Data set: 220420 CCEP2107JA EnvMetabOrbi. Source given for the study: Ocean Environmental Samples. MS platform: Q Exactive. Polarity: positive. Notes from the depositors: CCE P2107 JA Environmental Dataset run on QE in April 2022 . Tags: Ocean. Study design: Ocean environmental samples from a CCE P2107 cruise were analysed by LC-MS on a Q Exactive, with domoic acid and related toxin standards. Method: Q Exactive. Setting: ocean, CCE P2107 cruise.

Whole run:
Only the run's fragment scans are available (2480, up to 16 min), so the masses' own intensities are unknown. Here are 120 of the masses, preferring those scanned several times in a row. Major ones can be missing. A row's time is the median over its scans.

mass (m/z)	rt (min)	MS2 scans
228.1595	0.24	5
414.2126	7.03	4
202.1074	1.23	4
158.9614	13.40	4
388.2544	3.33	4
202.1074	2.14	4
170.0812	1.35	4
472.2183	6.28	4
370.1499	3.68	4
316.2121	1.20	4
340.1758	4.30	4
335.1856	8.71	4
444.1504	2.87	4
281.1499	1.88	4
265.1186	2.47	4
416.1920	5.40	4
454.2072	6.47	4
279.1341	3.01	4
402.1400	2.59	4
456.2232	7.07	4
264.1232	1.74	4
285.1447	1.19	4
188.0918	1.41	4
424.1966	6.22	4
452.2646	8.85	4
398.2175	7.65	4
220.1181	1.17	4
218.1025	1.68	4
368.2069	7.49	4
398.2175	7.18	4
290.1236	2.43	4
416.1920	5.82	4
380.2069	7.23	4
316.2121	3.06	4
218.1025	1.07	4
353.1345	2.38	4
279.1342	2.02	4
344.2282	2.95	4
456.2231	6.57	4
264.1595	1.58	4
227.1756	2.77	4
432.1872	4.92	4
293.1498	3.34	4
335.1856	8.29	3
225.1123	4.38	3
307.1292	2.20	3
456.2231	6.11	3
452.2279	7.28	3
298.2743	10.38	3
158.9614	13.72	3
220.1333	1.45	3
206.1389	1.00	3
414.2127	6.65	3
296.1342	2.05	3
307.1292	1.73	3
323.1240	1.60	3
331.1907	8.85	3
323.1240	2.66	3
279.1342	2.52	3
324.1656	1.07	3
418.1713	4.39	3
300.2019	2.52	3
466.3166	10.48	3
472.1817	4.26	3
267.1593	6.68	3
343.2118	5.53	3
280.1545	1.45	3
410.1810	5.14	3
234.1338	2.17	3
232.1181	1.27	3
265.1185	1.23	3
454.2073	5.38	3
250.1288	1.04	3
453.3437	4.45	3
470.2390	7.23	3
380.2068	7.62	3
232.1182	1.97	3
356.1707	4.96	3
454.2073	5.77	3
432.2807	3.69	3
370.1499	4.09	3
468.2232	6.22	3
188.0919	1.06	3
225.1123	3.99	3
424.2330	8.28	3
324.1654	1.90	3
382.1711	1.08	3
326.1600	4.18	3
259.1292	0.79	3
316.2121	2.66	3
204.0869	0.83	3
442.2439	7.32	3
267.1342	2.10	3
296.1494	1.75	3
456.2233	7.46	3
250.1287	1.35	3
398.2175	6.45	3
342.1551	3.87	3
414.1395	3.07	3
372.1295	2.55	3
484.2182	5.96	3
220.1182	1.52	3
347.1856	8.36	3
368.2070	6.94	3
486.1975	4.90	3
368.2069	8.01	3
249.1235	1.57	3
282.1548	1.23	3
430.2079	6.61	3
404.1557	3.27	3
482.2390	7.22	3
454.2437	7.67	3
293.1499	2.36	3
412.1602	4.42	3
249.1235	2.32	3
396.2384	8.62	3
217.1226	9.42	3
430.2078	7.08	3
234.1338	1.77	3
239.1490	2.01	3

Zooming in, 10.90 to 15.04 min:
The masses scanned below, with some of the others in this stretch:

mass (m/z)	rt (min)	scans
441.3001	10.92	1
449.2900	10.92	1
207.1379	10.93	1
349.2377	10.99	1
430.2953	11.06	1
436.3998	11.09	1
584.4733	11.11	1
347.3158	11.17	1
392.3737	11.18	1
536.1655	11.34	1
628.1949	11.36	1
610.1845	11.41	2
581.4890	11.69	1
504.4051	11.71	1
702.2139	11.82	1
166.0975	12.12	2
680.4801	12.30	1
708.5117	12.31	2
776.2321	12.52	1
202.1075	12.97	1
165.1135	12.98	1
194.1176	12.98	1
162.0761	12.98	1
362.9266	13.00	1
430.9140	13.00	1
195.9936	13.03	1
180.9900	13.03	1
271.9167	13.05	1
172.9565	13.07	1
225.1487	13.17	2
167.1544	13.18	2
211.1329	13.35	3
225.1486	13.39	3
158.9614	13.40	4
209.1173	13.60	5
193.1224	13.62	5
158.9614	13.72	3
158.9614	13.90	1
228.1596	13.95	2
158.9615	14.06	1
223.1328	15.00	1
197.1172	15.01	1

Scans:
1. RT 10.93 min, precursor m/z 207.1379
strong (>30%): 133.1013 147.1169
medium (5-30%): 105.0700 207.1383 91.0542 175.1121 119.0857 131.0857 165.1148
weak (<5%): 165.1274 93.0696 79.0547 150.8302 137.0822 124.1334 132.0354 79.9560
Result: Composition C13H19O2+; not identified further.
Annotated peaks:
  m/z 207.1383 precursor
  m/z 175.1121 C12H15O+ loss of CH4O
  m/z 165.1274 C11H17O+ loss of C2H2O
  m/z 147.1169 C11H15+ loss of C2H4O2
  m/z 131.0857 C10H11+ loss of C3H8O2
  m/z 119.0857 C9H11+ loss of C4H8O2
  m/z 105.0700 C8H9+ loss of C5H10O2
  m/z 91.0542 C7H7+ loss of C6H12O2

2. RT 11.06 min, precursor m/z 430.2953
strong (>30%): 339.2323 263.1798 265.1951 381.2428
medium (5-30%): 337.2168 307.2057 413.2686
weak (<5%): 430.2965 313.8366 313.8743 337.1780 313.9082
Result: Tentative composition C26H40NO4+.
Annotated peaks:
  m/z 430.2965 precursor
  m/z 413.2686 C26H37O4+ loss of NH3
  m/z 381.2428 C25H33O3+
  m/z 339.2323 C23H31O2+ loss of C3H9NO2
  m/z 337.2168 C23H29O2+
  m/z 265.1951 C20H25+ loss of C6H15NO4

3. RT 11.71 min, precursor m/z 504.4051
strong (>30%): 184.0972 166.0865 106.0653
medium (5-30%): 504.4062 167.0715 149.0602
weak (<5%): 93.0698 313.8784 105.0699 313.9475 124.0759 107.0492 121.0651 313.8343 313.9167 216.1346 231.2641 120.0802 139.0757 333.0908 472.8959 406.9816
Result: Tentative composition C31H54NO4+.
Annotated peaks:
  m/z 504.4062 precursor
  m/z 184.0972 C9H14NO3+
  m/z 166.0865 C9H12NO2+
  m/z 149.0602 C9H9O2+
  m/z 106.0653 C7H8N+
  m/z 93.0698 C7H9+

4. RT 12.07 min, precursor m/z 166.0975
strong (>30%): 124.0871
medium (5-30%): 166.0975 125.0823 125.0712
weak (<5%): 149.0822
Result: C8H12N3O+; most likely C8H11N3O as [M+H]+. No structure assigned.
Annotated peaks:
  m/z 166.0975 precursor
  m/z 125.0712 C6H9N2O+ loss of C2H3N
  m/z 124.0871 C6H10N3+ loss of C2H2O
Ranked candidates for C8H11N3O [M+H]+:
  N-(2,5-dimethylpyrimidin-4-yl)acetamide, CC(=O)Nc1nc(C)ncc1C (in silico) (0.08)
  N-(2,6-dimethylpyrimidin-4-yl)acetamide, CC(=O)Nc1cc(C)nc(C)n1 (in silico) (0.06)
  N-(4,6-dimethylpyrimidin-2-yl)acetamide, CC(=O)Nc1nc(C)cc(C)n1 (0.06)
  none of these (0.80)

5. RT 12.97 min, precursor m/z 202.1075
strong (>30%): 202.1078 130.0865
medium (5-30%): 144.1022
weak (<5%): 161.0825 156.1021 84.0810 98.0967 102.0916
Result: Composition C9H16NO4+; not identified further. Likely class: Carboxylic acids and derivatives.
Annotated peaks:
  m/z 202.1078 precursor
  m/z 156.1021 C8H14NO2+ loss of CH2O2
  m/z 144.1022 C7H14NO2+ loss of C2H2O2
  m/z 130.0865 C6H12NO2+ loss of C3H4O2
  m/z 84.0810 C5H10N+ loss of C4H6O4

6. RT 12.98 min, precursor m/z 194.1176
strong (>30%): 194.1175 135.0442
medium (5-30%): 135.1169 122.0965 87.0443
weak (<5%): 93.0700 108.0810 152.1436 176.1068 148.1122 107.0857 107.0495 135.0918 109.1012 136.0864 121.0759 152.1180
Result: C11H16NO2+; most likely C11H15NO2 as [M+H]+. No structure assigned.
Annotated peaks:
  m/z 194.1175 precursor
  m/z 176.1068 C11H14NO+ loss of H2O
  m/z 148.1122 C10H14N+ loss of CH2O2
  m/z 135.1169 C10H15+ loss of CHNO2
  m/z 135.0442 C8H7O2+ loss of C3H9N
  m/z 122.0965 C8H12N+ loss of C3H4O2
  m/z 108.0810 C7H10N+ loss of C4H6O2
  m/z 107.0857 C8H11+ loss of C3H5NO2
  m/z 107.0495 C7H7O+ loss of C4H9NO
  m/z 93.0700 C7H9+ loss of C4H7NO2
  m/z 87.0443 C4H7O2+ loss of C7H9N

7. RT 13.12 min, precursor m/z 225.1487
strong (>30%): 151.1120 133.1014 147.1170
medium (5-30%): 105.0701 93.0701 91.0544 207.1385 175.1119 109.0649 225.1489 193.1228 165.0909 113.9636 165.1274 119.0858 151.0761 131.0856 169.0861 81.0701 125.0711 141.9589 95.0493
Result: C13H21O3+; most likely C13H20O3 as [M+H]+. No structure assigned.
Annotated peaks:
  m/z 225.1489 precursor
  m/z 207.1385 C13H19O2+ loss of H2O
  m/z 193.1228 C12H17O2+ loss of CH4O
  m/z 175.1119 C12H15O+
  m/z 169.0861 C9H13O3+ loss of C4H8
  m/z 165.1274 C11H17O+ loss of C2H4O2
  m/z 165.0909 C10H13O2+ loss of C3H8O
  m/z 151.1120 C10H15O+ loss of C3H6O2
  m/z 151.0761 C9H11O2+ loss of C4H10O
  m/z 147.1170 C11H15+ loss of C2H6O3
  m/z 131.0856 C10H11+
  m/z 119.0858 C9H11+ loss of C4H10O3
  m/z 109.0649 C7H9O+ loss of C6H12O2
  m/z 105.0701 C8H9+ loss of C5H12O3
  m/z 95.0493 C6H7O+ loss of C7H14O2
  m/z 93.0701 C7H9+ loss of C6H12O3
  m/z 91.0544 C7H7+ loss of C6H14O3
  m/z 81.0701 C6H9+ loss of C7H12O3
Ranked candidates for C13H20O3 [M+H]+:
  Methyl jasmonate, CCC=CCC1C(=O)CCC1CC(=O)OC (0.22)
  none of these (0.78)

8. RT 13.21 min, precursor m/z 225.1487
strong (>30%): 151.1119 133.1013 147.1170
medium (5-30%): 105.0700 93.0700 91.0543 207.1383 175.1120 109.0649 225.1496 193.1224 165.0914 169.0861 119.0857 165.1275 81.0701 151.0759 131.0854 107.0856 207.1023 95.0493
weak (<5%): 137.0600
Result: C13H21O3+; most likely C13H20O3 as [M+H]+. No structure assigned.
Annotated peaks:
  m/z 225.1496 precursor
  m/z 207.1383 C13H19O2+ loss of H2O
  m/z 193.1224 C12H17O2+ loss of CH4O
  m/z 175.1120 C12H15O+
  m/z 169.0861 C9H13O3+ loss of C4H8
  m/z 165.1275 C11H17O+ loss of C2H4O2
  m/z 165.0914 C10H13O2+ loss of C3H8O
  m/z 151.1119 C10H15O+ loss of C3H6O2
  m/z 151.0759 C9H11O2+ loss of C4H10O
  m/z 147.1170 C11H15+ loss of C2H6O3
  m/z 137.0600 C8H9O2+ loss of C5H12O
  m/z 131.0854 C10H11+
  m/z 119.0857 C9H11+ loss of C4H10O3
  m/z 109.0649 C7H9O+ loss of C6H12O2
  m/z 107.0856 C8H11+ loss of C5H10O3
  m/z 105.0700 C8H9+ loss of C5H12O3
  m/z 95.0493 C6H7O+ loss of C7H14O2
  m/z 93.0700 C7H9+ loss of C6H12O3
  m/z 91.0543 C7H7+ loss of C6H14O3
  m/z 81.0701 C6H9+ loss of C7H12O3
Ranked candidates for C13H20O3 [M+H]+:
  Methyl jasmonate, CCC=CCC1C(=O)CCC1CC(=O)OC (0.22)
  none of these (0.78)

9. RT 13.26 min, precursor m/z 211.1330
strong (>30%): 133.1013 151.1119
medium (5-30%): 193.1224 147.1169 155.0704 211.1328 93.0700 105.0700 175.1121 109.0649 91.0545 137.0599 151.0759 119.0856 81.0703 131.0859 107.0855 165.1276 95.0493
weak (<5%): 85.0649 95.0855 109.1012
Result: C12H18O3, seen as [M+H]+. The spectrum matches Jasmonic acid, CCC=CCC1C(=O)CCC1CC(=O)O (MSI level 2).
Annotated peaks:
  m/z 211.1328 precursor
  m/z 193.1224 C12H17O2+ loss of H2O
  m/z 175.1121 C12H15O+ loss of 2 H2O
  m/z 165.1276 C11H17O+ loss of CH2O2
  m/z 155.0704 C8H11O3+ (*CC1C(=O)CCC1CC(=O)O)
  m/z 151.1119 C10H15O+ (*C1CCC(=O)C1CC=CCC)
  m/z 151.0759 C9H11O2+ loss of C3H8O
  m/z 147.1169 C11H15+ loss of CH2O2 + H2O
  m/z 137.0599 C8H9O2+ loss of C4H10O
  m/z 131.0859 C10H11+
  m/z 119.0856 C9H11+ loss of C3H8O3
  m/z 109.1012 C8H13+ loss of C4H6O3
  m/z 109.0649 C7H9O+ loss of C5H10O2
  m/z 107.0855 C8H11+ loss of C4H8O3
  m/z 105.0700 C8H9+ loss of C4H10O3
  m/z 95.0855 C7H11+ loss of C5H8O3
  m/z 95.0493 C6H7O+ loss of C6H12O2
  m/z 93.0700 C7H9+ loss of C5H10O3
  m/z 91.0545 C7H7+ loss of C5H12O3
  m/z 85.0649 C5H9O+ loss of C7H10O2
  m/z 81.0703 C6H9+ loss of C6H10O3

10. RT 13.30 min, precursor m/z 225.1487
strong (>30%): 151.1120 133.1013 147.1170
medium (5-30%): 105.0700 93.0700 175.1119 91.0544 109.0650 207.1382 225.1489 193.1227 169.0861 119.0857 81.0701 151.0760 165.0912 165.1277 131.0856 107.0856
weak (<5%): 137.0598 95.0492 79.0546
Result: C13H21O3+; most likely C13H20O3 as [M+H]+. No structure assigned.
Annotated peaks:
  m/z 225.1489 precursor
  m/z 207.1382 C13H19O2+ loss of H2O
  m/z 193.1227 C12H17O2+ loss of CH4O
  m/z 175.1119 C12H15O+
  m/z 169.0861 C9H13O3+ loss of C4H8
  m/z 165.1277 C11H17O+ loss of C2H4O2
  m/z 165.0912 C10H13O2+ loss of C3H8O
  m/z 151.1120 C10H15O+ loss of C3H6O2
  m/z 151.0760 C9H11O2+ loss of C4H10O
  m/z 147.1170 C11H15+ loss of C2H6O3
  m/z 137.0598 C8H9O2+ loss of C5H12O
  m/z 131.0856 C10H11+
  m/z 119.0857 C9H11+ loss of C4H10O3
  m/z 109.0650 C7H9O+ loss of C6H12O2
  m/z 107.0856 C8H11+ loss of C5H10O3
  m/z 105.0700 C8H9+ loss of C5H12O3
  m/z 95.0492 C6H7O+ loss of C7H14O2
  m/z 93.0700 C7H9+ loss of C6H12O3
  m/z 91.0544 C7H7+ loss of C6H14O3
  m/z 81.0701 C6H9+ loss of C7H12O3
  m/z 79.0546 C6H7+ loss of C7H14O3
Ranked candidates for C13H20O3 [M+H]+:
  Methyl jasmonate, CCC=CCC1C(=O)CCC1CC(=O)OC (0.22)
  none of these (0.78)

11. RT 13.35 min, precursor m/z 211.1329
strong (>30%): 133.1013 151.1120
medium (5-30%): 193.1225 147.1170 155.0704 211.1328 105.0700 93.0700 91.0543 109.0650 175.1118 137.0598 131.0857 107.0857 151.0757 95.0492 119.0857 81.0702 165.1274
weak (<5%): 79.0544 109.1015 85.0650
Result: Neutral formula C12H18O3 ([M+H]+); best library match Jasmonic acid, SMILES CCC=CCC1C(=O)CCC1CC(=O)O. (Lipids and lipid-like molecules > Fatty Acyls).
Annotated peaks:
  m/z 211.1328 precursor
  m/z 193.1225 C12H17O2+ loss of H2O
  m/z 175.1118 C12H15O+ loss of 2 H2O
  m/z 165.1274 C11H17O+ loss of CH2O2
  m/z 155.0704 C8H11O3+ (*CC1C(=O)CCC1CC(=O)O)
  m/z 151.1120 C10H15O+ (*C1CCC(=O)C1CC=CCC)
  m/z 151.0757 C9H11O2+ loss of C3H8O
  m/z 147.1170 C11H15+ loss of CH2O2 + H2O
  m/z 137.0598 C8H9O2+ loss of C4H10O
  m/z 131.0857 C10H11+
  m/z 119.0857 C9H11+ loss of C3H8O3
  m/z 109.1015 C8H13+ loss of C4H6O3
  m/z 109.0650 C7H9O+ loss of C5H10O2
  m/z 107.0857 C8H11+ loss of C4H8O3
  m/z 105.0700 C8H9+ loss of C4H10O3
  m/z 95.0492 C6H7O+ loss of C6H12O2
  m/z 93.0700 C7H9+ loss of C5H10O3
  m/z 91.0543 C7H7+ loss of C5H12O3
  m/z 85.0650 C5H9O+ loss of C7H10O2
  m/z 81.0702 C6H9+ loss of C6H10O3
  m/z 79.0544 C6H7+ loss of C6H12O3

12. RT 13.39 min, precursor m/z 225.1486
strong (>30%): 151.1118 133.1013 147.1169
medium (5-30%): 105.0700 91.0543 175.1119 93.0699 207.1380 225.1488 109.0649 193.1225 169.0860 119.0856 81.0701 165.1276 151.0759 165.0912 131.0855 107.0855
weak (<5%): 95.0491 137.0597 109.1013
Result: C13H21O3+; most likely C13H20O3 as [M+H]+. No structure assigned.
Annotated peaks:
  m/z 225.1488 precursor
  m/z 207.1380 C13H19O2+ loss of H2O
  m/z 193.1225 C12H17O2+ loss of CH4O
  m/z 175.1119 C12H15O+
  m/z 169.0860 C9H13O3+ loss of C4H8
  m/z 165.1276 C11H17O+ loss of C2H4O2
  m/z 165.0912 C10H13O2+ loss of C3H8O
  m/z 151.1118 C10H15O+ loss of C3H6O2
  m/z 151.0759 C9H11O2+ loss of C4H10O
  m/z 147.1169 C11H15+ loss of C2H6O3
  m/z 137.0597 C8H9O2+ loss of C5H12O
  m/z 131.0855 C10H11+
  m/z 119.0856 C9H11+ loss of C4H10O3
  m/z 109.1013 C8H13+ loss of C5H8O3
  m/z 109.0649 C7H9O+ loss of C6H12O2
  m/z 107.0855 C8H11+ loss of C5H10O3
  m/z 105.0700 C8H9+ loss of C5H12O3
  m/z 95.0491 C6H7O+ loss of C7H14O2
  m/z 93.0699 C7H9+ loss of C6H12O3
  m/z 91.0543 C7H7+ loss of C6H14O3
  m/z 81.0701 C6H9+ loss of C7H12O3
Ranked candidates for C13H20O3 [M+H]+:
  Methyl jasmonate, CCC=CCC1C(=O)CCC1CC(=O)OC (0.22)
  none of these (0.78)

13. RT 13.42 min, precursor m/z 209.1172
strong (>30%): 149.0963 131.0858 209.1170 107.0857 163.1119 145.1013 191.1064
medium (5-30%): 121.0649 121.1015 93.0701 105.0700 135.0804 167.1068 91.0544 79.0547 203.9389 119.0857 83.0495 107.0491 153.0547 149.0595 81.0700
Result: Composition C12H17O3+; not identified further.
Annotated peaks:
  m/z 209.1170 precursor
  m/z 191.1064 C12H15O2+ loss of H2O
  m/z 167.1068 C10H15O2+ loss of C2H2O
  m/z 163.1119 C11H15O+ loss of CH2O2
  m/z 153.0547 C8H9O3+ loss of C4H8
  m/z 149.0963 C10H13O+ loss of C2H4O2
  m/z 149.0595 C9H9O2+ loss of C3H8O
  m/z 135.0804 C9H11O+ loss of C3H6O2
  m/z 131.0858 C10H11+ loss of C2H6O3
  m/z 121.1015 C9H13+ loss of C3H4O3
  m/z 121.0649 C8H9O+ loss of C4H8O2
  m/z 119.0857 C9H11+ loss of C3H6O3
  m/z 107.0857 C8H11+ loss of C4H6O3
  m/z 107.0491 C7H7O+ loss of C5H10O2
  m/z 105.0700 C8H9+ loss of C4H8O3
  m/z 93.0701 C7H9+ loss of C5H8O3
  m/z 91.0544 C7H7+ loss of C5H10O3
  m/z 83.0495 C5H7O+ loss of C7H10O2
  m/z 81.0700 C6H9+ loss of C6H8O3
  m/z 79.0547 C6H7+ loss of C6H10O3

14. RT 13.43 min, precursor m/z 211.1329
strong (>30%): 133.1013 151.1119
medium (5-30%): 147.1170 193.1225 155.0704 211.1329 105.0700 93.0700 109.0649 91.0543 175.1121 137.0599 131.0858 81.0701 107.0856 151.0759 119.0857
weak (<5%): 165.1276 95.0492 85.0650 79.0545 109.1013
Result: Putatively Jasmonic acid (C12H18O3, [M+H]+): CCC=CCC1C(=O)CCC1CC(=O)O. Class: Lipids and lipid-like molecules > Fatty Acyls.
Annotated peaks:
  m/z 211.1329 precursor
  m/z 193.1225 C12H17O2+ loss of H2O
  m/z 175.1121 C12H15O+ loss of 2 H2O
  m/z 165.1276 C11H17O+ loss of CH2O2
  m/z 155.0704 C8H11O3+ (*CC1C(=O)CCC1CC(=O)O)
  m/z 151.1119 C10H15O+ (*C1CCC(=O)C1CC=CCC)
  m/z 151.0759 C9H11O2+ loss of C3H8O
  m/z 147.1170 C11H15+ loss of CH2O2 + H2O
  m/z 137.0599 C8H9O2+ loss of C4H10O
  m/z 131.0858 C10H11+
  m/z 119.0857 C9H11+ loss of C3H8O3
  m/z 109.1013 C8H13+ loss of C4H6O3
  m/z 109.0649 C7H9O+ loss of C5H10O2
  m/z 107.0856 C8H11+ loss of C4H8O3
  m/z 105.0700 C8H9+ loss of C4H10O3
  m/z 95.0492 C6H7O+ loss of C6H12O2
  m/z 93.0700 C7H9+ loss of C5H10O3
  m/z 91.0543 C7H7+ loss of C5H12O3
  m/z 85.0650 C5H9O+ loss of C7H10O2
  m/z 81.0701 C6H9+ loss of C6H10O3
  m/z 79.0545 C6H7+ loss of C6H12O3

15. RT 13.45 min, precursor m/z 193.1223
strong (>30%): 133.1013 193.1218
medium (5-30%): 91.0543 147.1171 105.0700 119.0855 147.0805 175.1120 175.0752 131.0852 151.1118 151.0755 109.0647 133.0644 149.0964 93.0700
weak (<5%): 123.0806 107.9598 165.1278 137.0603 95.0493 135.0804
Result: Composition C12H17O2+; not identified further.
Annotated peaks:
  m/z 193.1218 precursor
  m/z 175.1120 C12H15O+ loss of H2O
  m/z 165.1278 C11H17O+ loss of CO
  m/z 151.1118 C10H15O+ loss of C2H2O
  m/z 151.0755 C9H11O2+ loss of C3H6
  m/z 149.0964 C10H13O+ loss of C2H4O
  m/z 147.1171 C11H15+ loss of CH2O2
  m/z 147.0805 C10H11O+ loss of C2H6O
  m/z 137.0603 C8H9O2+ loss of C4H8
  m/z 133.0644 C9H9O+ loss of C3H8O
  m/z 131.0852 C10H11+ loss of C2H6O2
  m/z 123.0806 C8H11O+ loss of C4H6O
  m/z 119.0855 C9H11+ loss of C3H6O2
  m/z 109.0647 C7H9O+ loss of C5H8O
  m/z 105.0700 C8H9+ loss of C4H8O2
  m/z 93.0700 C7H9+ loss of C5H8O2
  m/z 91.0543 C7H7+ loss of C5H10O2

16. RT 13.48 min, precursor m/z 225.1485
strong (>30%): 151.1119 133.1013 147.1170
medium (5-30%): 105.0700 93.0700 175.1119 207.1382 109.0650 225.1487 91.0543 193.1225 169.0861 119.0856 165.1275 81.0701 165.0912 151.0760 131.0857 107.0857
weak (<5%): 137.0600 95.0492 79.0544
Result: C13H21O3+; most likely C13H20O3 as [M+H]+. No structure assigned.
Annotated peaks:
  m/z 225.1487 precursor
  m/z 207.1382 C13H19O2+ loss of H2O
  m/z 193.1225 C12H17O2+ loss of CH4O
  m/z 175.1119 C12H15O+
  m/z 169.0861 C9H13O3+ loss of C4H8
  m/z 165.1275 C11H17O+ loss of C2H4O2
  m/z 165.0912 C10H13O2+ loss of C3H8O
  m/z 151.1119 C10H15O+ loss of C3H6O2
  m/z 151.0760 C9H11O2+ loss of C4H10O
  m/z 147.1170 C11H15+ loss of C2H6O3
  m/z 137.0600 C8H9O2+ loss of C5H12O
  m/z 131.0857 C10H11+
  m/z 119.0856 C9H11+ loss of C4H10O3
  m/z 109.0650 C7H9O+ loss of C6H12O2
  m/z 107.0857 C8H11+ loss of C5H10O3
  m/z 105.0700 C8H9+ loss of C5H12O3
  m/z 95.0492 C6H7O+ loss of C7H14O2
  m/z 93.0700 C7H9+ loss of C6H12O3
  m/z 91.0543 C7H7+ loss of C6H14O3
  m/z 81.0701 C6H9+ loss of C7H12O3
  m/z 79.0544 C6H7+ loss of C7H14O3
Ranked candidates for C13H20O3 [M+H]+:
  Methyl jasmonate, CCC=CCC1C(=O)CCC1CC(=O)OC (0.22)
  none of these (0.78)

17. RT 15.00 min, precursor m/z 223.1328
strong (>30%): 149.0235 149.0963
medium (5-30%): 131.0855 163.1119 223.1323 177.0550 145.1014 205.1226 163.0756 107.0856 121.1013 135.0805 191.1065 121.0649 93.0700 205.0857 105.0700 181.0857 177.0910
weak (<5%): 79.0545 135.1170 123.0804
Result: Composition C13H19O3+; not identified further.
Annotated peaks:
  m/z 223.1323 precursor
  m/z 205.1226 C13H17O2+ loss of H2O
  m/z 191.1065 C12H15O2+ loss of CH4O
  m/z 181.0857 C10H13O3+ loss of C3H6
  m/z 177.0910 C11H13O2+ loss of C2H6O
  m/z 163.1119 C11H15O+ loss of C2H4O2
  m/z 163.0756 C10H11O2+ loss of C3H8O
  m/z 149.0963 C10H13O+ loss of C3H6O2
  m/z 135.1170 C10H15+ loss of C3H4O3
  m/z 135.0805 C9H11O+ loss of C4H8O2
  m/z 131.0855 C10H11+ loss of C3H8O3
  m/z 121.1013 C9H13+ loss of C4H6O3
  m/z 121.0649 C8H9O+ loss of C5H10O2
  m/z 107.0856 C8H11+ loss of C5H8O3
  m/z 105.0700 C8H9+ loss of C5H10O3
  m/z 93.0700 C7H9+ loss of C6H10O3
  m/z 79.0545 C6H7+ loss of C7H12O3

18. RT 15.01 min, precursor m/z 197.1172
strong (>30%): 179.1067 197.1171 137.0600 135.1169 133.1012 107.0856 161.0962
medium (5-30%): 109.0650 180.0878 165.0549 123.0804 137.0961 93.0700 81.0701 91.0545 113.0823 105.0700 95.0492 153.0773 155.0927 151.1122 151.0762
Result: Tentatively Loliolide, CC1(C)CC(O)CC2(C)OC(=O)C=C12 (C11H16O3, [M+H]+).
Annotated peaks:
  m/z 197.1171 precursor
  m/z 179.1067 C11H15O2+ loss of H2O
  m/z 161.0962 C11H13O+ loss of 2 H2O
  m/z 151.1122 C10H15O+ loss of CH2O2
  m/z 151.0762 C9H11O2+ loss of C2H6O
  m/z 137.0961 C9H13O+ loss of C2H4O2
  m/z 137.0600 C8H9O2+ loss of C3H8O
  m/z 135.1169 C10H15+ loss of CH2O3
  m/z 123.0804 C8H11O+ loss of C3H6O2
  m/z 109.0650 C7H9O+ loss of C4H8O2
  m/z 107.0856 C8H11+ loss of C3H6O3
  m/z 105.0700 C8H9+ loss of C3H8O3
  m/z 95.0492 C6H7O+ loss of C5H10O2
  m/z 93.0700 C7H9+ loss of C4H8O3
  m/z 91.0545 C7H7+ loss of C4H10O3
  m/z 81.0701 C6H9+ loss of C5H8O3
Ranked candidates for C11H16O3 [M+H]+:
  Loliolide, CC1(C)CC(O)CC2(C)OC(=O)C=C12 (0.61)
  none of these (0.39)

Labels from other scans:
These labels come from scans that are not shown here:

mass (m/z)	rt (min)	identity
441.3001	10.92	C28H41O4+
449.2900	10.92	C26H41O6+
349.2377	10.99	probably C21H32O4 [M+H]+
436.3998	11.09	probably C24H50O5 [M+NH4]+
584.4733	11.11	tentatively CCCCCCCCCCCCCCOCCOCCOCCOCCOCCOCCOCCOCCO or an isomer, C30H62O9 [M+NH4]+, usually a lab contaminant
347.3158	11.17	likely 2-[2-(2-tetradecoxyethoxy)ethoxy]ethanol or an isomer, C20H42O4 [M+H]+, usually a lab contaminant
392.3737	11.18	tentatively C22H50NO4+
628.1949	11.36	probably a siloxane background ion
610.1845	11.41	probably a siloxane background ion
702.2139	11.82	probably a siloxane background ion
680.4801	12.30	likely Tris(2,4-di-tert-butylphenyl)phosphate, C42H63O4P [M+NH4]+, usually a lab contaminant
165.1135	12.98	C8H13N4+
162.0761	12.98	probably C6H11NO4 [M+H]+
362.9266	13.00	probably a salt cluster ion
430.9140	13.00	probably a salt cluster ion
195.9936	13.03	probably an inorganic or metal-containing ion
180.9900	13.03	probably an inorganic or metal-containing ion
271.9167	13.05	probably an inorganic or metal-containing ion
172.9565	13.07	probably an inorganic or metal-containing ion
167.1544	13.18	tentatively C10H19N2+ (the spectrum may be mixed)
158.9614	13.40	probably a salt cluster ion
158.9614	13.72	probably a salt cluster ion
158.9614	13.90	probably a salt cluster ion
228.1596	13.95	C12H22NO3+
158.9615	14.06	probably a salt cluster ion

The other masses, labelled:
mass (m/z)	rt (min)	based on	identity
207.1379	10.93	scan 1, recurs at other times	C13H19O2+ (perhaps background, or a peak's tail)
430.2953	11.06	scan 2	tentatively C26H40NO4+
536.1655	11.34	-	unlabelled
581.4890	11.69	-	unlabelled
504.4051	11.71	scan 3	tentatively C31H54NO4+
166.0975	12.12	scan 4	probably C8H11N3O [M+H]+
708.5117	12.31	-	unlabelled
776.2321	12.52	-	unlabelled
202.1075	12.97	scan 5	C9H16NO4+
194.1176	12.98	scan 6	probably C11H15NO2 [M+H]+
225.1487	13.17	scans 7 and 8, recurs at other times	probably C13H20O3 [M+H]+ (perhaps background, or a peak's tail)
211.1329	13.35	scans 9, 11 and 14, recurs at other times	putatively Jasmonic acid, C12H18O3 [M+H]+ (perhaps background, or a peak's tail)
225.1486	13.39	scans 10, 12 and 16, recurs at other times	probably C13H20O3 [M+H]+ (perhaps background, or a peak's tail)
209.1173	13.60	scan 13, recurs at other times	C12H17O3+ (perhaps background, or a peak's tail)
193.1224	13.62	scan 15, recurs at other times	C12H17O2+ (perhaps background, or a peak's tail)
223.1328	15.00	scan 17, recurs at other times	C13H19O3+ (perhaps background, or a peak's tail)
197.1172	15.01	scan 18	tentatively Loliolide, C11H16O3 [M+H]+